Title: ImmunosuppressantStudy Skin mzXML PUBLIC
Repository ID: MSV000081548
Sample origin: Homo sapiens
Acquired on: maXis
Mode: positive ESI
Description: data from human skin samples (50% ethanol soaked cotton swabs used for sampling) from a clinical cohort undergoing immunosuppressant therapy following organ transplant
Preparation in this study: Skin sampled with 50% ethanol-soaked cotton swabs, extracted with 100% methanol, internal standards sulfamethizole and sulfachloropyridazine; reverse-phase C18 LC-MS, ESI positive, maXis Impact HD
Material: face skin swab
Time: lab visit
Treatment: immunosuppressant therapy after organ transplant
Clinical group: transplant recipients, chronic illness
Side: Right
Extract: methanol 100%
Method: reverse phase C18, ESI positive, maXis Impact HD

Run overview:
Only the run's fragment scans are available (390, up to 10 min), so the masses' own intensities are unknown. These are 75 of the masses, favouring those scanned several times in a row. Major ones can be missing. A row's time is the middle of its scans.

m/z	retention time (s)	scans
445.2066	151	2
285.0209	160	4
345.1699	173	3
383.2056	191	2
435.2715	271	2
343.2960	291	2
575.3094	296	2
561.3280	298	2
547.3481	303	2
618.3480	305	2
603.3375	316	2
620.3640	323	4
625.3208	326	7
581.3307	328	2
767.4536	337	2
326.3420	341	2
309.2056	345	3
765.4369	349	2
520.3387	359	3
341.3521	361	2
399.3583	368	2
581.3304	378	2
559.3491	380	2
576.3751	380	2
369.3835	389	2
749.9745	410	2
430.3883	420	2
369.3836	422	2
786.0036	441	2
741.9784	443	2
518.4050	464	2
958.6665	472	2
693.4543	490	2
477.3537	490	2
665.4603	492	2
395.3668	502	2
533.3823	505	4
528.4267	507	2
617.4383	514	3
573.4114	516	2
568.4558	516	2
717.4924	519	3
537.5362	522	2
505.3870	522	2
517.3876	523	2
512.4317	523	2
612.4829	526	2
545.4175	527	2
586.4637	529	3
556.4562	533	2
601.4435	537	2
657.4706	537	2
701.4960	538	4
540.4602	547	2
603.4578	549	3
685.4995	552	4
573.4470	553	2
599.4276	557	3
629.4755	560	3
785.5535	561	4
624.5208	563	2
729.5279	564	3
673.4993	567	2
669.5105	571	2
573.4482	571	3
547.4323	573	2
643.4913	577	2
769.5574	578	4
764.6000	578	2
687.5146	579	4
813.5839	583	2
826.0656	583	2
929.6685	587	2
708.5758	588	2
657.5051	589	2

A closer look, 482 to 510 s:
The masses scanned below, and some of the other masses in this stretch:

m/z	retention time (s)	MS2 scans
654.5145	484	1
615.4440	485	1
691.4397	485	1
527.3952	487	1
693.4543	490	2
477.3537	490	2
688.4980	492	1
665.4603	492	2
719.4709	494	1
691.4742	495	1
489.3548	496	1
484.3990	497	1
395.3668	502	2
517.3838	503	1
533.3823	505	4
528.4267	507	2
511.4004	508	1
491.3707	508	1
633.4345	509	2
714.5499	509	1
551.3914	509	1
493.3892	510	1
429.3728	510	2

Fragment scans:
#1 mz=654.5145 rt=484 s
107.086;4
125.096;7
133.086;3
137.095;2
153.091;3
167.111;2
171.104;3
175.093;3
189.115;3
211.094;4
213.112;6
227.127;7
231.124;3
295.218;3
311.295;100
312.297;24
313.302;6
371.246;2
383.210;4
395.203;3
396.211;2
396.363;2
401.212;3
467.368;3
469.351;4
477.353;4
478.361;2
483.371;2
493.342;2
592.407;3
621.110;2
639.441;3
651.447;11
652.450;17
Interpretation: [M+NH4]+ of C34H68O10; a weak lead is CCCCCCCCCCCCCCCCCC(=O)OCCOCCOCCOCCOCCOCCOCCOCCO or something close to it.
Peak assignments:
125.096: C8H13O+
213.112: C11H17O4+
227.127: C12H19O4+
311.295: C20H39O2+

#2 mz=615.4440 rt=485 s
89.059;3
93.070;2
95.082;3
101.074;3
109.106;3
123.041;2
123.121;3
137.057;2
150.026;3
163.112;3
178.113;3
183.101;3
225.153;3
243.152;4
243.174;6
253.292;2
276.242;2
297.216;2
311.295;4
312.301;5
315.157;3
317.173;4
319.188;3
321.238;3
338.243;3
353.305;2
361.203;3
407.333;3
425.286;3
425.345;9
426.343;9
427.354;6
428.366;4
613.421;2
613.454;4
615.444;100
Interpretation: Ion formula C32H64NaO9+; adduct and structure open. This ion alone may not settle the call.

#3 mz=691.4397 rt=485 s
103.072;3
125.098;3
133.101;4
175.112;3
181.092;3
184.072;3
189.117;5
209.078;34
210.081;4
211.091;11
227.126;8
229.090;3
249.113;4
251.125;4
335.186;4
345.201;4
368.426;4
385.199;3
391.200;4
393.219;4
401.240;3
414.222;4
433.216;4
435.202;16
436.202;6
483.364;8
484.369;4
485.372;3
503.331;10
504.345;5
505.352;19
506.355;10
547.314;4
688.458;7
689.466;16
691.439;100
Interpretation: Best ion formula, uncertain: C37H64NaO10+.
Peak assignments:
133.101: C10H13+
175.112: C12H15O+
209.078: C9H14NaO4+
227.126: C10H20NaO4+
249.113: C14H17O4+
251.125: C12H20NaO4+
335.186: C19H27O5+
385.199: C21H30NaO5+
401.240: C17H37O10+
483.364: C26H52NaO6+
691.439: C37H64NaO10+ (precursor)

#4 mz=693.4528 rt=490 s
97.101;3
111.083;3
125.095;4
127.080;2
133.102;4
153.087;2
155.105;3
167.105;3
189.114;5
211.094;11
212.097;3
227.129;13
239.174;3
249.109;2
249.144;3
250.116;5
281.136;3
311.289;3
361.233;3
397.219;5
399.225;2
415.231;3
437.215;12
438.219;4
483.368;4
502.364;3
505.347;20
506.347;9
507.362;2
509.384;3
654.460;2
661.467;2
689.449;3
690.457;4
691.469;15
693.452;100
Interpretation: Best ion formula, uncertain: C37H66NaO10+. Likely class: Glycerolipids. A better scan would help confirm this.
Peak assignments:
97.101: C7H13+
125.095: C6H14NaO+
133.102: C10H13+
155.105: C7H16NaO2+
167.105: C8H16NaO2+
211.094: C9H16NaO4+
227.129: C12H19O4+
249.109: C12H18NaO4+
281.136: C13H22NaO5+
361.233: C20H34NaO4+
397.219: C19H34NaO7+
399.225: C17H35O10+
437.215: C21H34NaO8+
502.364: C29H51NaO5+•
693.452: C37H66NaO10+ (precursor)

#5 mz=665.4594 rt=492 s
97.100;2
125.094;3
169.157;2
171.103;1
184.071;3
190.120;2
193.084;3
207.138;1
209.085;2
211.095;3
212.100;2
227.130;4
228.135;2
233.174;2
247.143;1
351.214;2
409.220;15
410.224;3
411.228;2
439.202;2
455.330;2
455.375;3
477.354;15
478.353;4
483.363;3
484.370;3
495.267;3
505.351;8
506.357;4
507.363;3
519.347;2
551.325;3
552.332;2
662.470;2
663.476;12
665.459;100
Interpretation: Best ion formula, uncertain: C36H66NaO9+.
Peak assignments:
125.094: C6H14NaO+
193.084: C9H14NaO3+
207.138: C13H19O2+
233.174: C12H25O4+
351.214: C18H32NaO5+
409.220: C20H34NaO7+
455.375: C27H51O5+
477.354: C27H50NaO5+ (C9H16O4 lost)
483.363: C26H52NaO6+ (C10H14O3 lost)
505.351: C28H50NaO6+ (C8H16O3 lost)
507.363: C28H52NaO6+ (C8H14O3 lost)
665.459: C36H66NaO9+ (precursor)

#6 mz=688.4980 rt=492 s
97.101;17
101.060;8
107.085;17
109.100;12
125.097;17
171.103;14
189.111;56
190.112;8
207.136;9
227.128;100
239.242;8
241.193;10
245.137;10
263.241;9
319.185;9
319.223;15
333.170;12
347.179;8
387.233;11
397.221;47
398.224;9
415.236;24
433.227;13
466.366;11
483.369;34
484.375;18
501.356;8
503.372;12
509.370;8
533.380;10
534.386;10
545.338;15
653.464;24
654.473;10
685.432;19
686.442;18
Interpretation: Best ion formula, uncertain: C37H70NO10+.
Peak assignments:
97.101: C7H13+
101.060: C5H9O2+
107.085: C8H11+
109.100: C8H13+
171.103: C12H13N+•
189.111: C9H17O4+
227.128: C12H19O4+
333.170: C19H25O5+
466.366: C28H50O5+•
483.369: C28H51O6+
509.370: C26H53O9+ (C11H17NO lost)
653.464: C37H65O9+ (H2O + NH3 lost)

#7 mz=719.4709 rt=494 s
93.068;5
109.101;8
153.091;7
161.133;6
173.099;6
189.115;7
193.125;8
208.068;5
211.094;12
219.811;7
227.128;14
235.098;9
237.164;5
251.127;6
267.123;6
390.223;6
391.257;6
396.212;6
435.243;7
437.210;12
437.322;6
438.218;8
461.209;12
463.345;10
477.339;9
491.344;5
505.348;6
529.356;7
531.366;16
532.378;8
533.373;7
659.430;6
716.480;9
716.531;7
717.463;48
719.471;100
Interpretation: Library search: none. Formula: undetermined. Fragments with one fitting formula: 161.133 C12H17+, 109.101 C8H13+.

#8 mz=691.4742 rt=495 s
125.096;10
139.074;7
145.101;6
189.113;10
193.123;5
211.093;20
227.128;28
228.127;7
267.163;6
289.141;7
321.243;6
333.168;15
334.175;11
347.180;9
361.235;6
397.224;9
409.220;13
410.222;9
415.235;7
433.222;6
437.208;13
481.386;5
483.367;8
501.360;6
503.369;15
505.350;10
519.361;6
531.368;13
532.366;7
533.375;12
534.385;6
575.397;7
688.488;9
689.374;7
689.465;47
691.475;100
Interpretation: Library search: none. Formula: undetermined. Fragments with one fitting formula: 145.101 C11H13+.

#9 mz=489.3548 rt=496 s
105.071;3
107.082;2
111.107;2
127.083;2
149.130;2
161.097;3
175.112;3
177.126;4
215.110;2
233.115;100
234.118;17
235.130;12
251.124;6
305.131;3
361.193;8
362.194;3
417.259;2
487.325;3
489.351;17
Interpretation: C28H50NaO5+; most likely C28H50O5 as [M+Na]+. No structure assigned.
Peak assignments:
233.115: C12H18NaO3+
235.130: C12H20NaO3+
251.124: C12H20NaO4+
489.351: C28H50NaO5+ (precursor)

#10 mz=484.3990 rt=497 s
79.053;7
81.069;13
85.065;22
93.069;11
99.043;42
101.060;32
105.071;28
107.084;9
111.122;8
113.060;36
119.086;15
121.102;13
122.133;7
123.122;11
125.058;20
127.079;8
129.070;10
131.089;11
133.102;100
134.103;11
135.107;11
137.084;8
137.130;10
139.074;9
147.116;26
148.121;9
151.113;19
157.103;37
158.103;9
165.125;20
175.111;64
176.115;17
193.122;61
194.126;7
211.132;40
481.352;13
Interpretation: Comes out with scan 9, and together they fit one molecule, C28H50O5, as [M+Na]+ there and [M+NH4]+ here. So this ion is probably C28H54NO5+.
Peak assignments:
79.053: C6H7+
81.069: C6H9+
85.065: C5H9O+
93.069: C7H9+
99.043: C5H7O2+
101.060: C5H9O2+
105.071: C8H9+
113.060: C6H9O2+
119.086: C9H11+
121.102: C9H13+
129.070: C10H9+
133.102: C10H13+
151.113: C10H15O+
175.111: C12H15O+
193.122: C12H17O2+
211.132: C12H19O3+

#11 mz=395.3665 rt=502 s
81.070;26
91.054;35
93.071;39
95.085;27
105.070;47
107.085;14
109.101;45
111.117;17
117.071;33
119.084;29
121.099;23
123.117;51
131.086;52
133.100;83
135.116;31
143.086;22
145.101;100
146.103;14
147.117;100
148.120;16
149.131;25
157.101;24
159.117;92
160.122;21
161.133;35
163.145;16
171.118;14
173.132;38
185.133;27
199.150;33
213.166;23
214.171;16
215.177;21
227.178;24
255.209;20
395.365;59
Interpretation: Best ion formula, uncertain: C29H47+. Likely class: Steroids and steroid derivatives.
Peak assignments:
81.070: C6H9+
91.054: C7H7+
93.071: C7H9+
95.085: C7H11+
105.070: C8H9+
107.085: C8H11+
109.101: C8H13+
111.117: C8H15+
123.117: C9H15+
131.086: C10H11+
133.100: C10H13+
143.086: C11H11+
145.101: C11H13+
147.117: C11H15+
157.101: C12H13+
159.117: C12H15+
161.133: C12H17+
171.118: C13H15+
173.132: C13H17+
185.133: C14H17+
214.171: C16H22+•
227.178: C17H23+ (C12H24 lost)
255.209: C19H27+ (C10H20 lost)
395.365: C29H47+ (precursor)
Ranked candidates:
19% Ikshusterol, CCC(CCC(C)C1CCC2C3C(O)C=C4CC(O)CCC4(C)C3CCC12C)C(C)C as [M+H-2H2O]+
4% Stigmast-4-ene-3,6-diol, CCC(CCC(C)C1CCC2C3CC(O)C4=CC(O)CCC4(C)C3CCC12C)C(C)C as [M+H-2H2O]+
4% CCC(CCC(C)C1CCC2C3C=CC4=CC=CCC4(C)C3CCC12C)C(C)C as [M+H]+
73% none of these

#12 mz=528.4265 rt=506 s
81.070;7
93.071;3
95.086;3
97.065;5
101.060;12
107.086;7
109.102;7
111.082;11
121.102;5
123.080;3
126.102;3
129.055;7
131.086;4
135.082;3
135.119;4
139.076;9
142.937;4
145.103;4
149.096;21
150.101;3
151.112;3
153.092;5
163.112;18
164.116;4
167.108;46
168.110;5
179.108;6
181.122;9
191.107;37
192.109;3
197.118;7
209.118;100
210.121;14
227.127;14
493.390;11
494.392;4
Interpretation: Best ion formula, uncertain: C30H58NO6+. A better scan would help confirm this.
Peak assignments:
81.070: C6H9+
97.065: C6H9O+
101.060: C5H9O2+
107.086: C8H11+
109.102: C8H13+
121.102: C9H13+
129.055: C6H9O3+
139.076: C8H11O2+
149.096: C10H13O+
153.092: C9H13O2+
163.112: C11H15O+
167.108: C10H15O2+
179.108: C11H15O2+
181.122: C11H17O2+
191.107: C12H15O2+
197.118: C11H17O3+
209.118: C12H17O3+
227.127: C12H19O4+
493.390: C30H53O5+ (H2O + NH3 lost)

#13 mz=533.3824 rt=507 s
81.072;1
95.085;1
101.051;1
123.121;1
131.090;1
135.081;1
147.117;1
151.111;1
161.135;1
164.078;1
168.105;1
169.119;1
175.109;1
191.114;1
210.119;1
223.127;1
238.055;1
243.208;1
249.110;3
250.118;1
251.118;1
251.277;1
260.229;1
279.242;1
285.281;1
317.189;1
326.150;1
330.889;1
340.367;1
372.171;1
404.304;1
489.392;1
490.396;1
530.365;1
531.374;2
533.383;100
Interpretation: Best ion formula, uncertain: C30H54NaO6+. This ion alone may not settle the call.

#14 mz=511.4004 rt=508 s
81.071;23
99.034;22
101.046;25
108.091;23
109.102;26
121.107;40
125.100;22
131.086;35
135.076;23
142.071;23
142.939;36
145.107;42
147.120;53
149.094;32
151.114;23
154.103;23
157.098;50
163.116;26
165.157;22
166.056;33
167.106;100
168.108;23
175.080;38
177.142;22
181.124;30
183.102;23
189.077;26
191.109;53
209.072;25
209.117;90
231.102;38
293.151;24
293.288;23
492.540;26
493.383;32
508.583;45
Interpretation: Best ion formula, uncertain: C30H55O6+. This ion alone may not settle the call. Much of the strong signal is not assigned to this ion.

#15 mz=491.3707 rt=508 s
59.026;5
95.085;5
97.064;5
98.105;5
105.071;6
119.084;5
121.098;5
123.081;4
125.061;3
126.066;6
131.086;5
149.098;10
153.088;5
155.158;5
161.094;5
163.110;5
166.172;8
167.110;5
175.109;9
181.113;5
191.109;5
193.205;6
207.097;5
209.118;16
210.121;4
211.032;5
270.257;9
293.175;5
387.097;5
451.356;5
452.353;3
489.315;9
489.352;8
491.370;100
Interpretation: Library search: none. Formula: undetermined. Fragments with one fitting formula: 131.086 C10H11+, 126.066 C5H8N3O+, 123.081 C8H11O+, 105.071 C8H9+, 95.085 C7H11+.

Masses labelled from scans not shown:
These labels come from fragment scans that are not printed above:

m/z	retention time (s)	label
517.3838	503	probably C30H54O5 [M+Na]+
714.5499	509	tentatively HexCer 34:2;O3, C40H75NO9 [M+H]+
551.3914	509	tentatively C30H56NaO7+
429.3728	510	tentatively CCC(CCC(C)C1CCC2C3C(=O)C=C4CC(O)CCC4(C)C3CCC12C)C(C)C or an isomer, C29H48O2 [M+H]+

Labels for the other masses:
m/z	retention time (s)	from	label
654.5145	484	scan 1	tentatively CCCCCCCCCCCCCCCCCC(=O)OCCOCCOCCOCCOCCOCCOCCOCCO or an isomer, C34H68O10 [M+NH4]+, usually a lab contaminant
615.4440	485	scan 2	probably C32H64NaO9+
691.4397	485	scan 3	tentatively C37H64NaO10+
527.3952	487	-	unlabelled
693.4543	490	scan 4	tentatively C37H66NaO10+
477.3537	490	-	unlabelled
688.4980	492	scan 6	tentatively C37H70NO10+
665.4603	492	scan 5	tentatively C36H66NaO9+
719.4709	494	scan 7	unlabelled
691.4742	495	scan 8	unlabelled
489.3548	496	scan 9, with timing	probably [M+Na]+ of the molecule that gives 484.3990 (C28H50O5)
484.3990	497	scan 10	probably C28H50O5 [M+NH4]+
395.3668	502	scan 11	tentatively C29H47+
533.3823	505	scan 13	tentatively C30H54NaO6+
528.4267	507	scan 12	tentatively C30H58NO6+
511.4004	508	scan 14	tentatively C30H55O6+ (the spectrum may be mixed)
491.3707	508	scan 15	unlabelled
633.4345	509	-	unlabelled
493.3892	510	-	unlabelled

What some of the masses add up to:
- At 497 s, 2 masses probably come from one molecule, C28H50O5: 484.3990 [M+NH4]+ and 489.3548 [M+Na]+.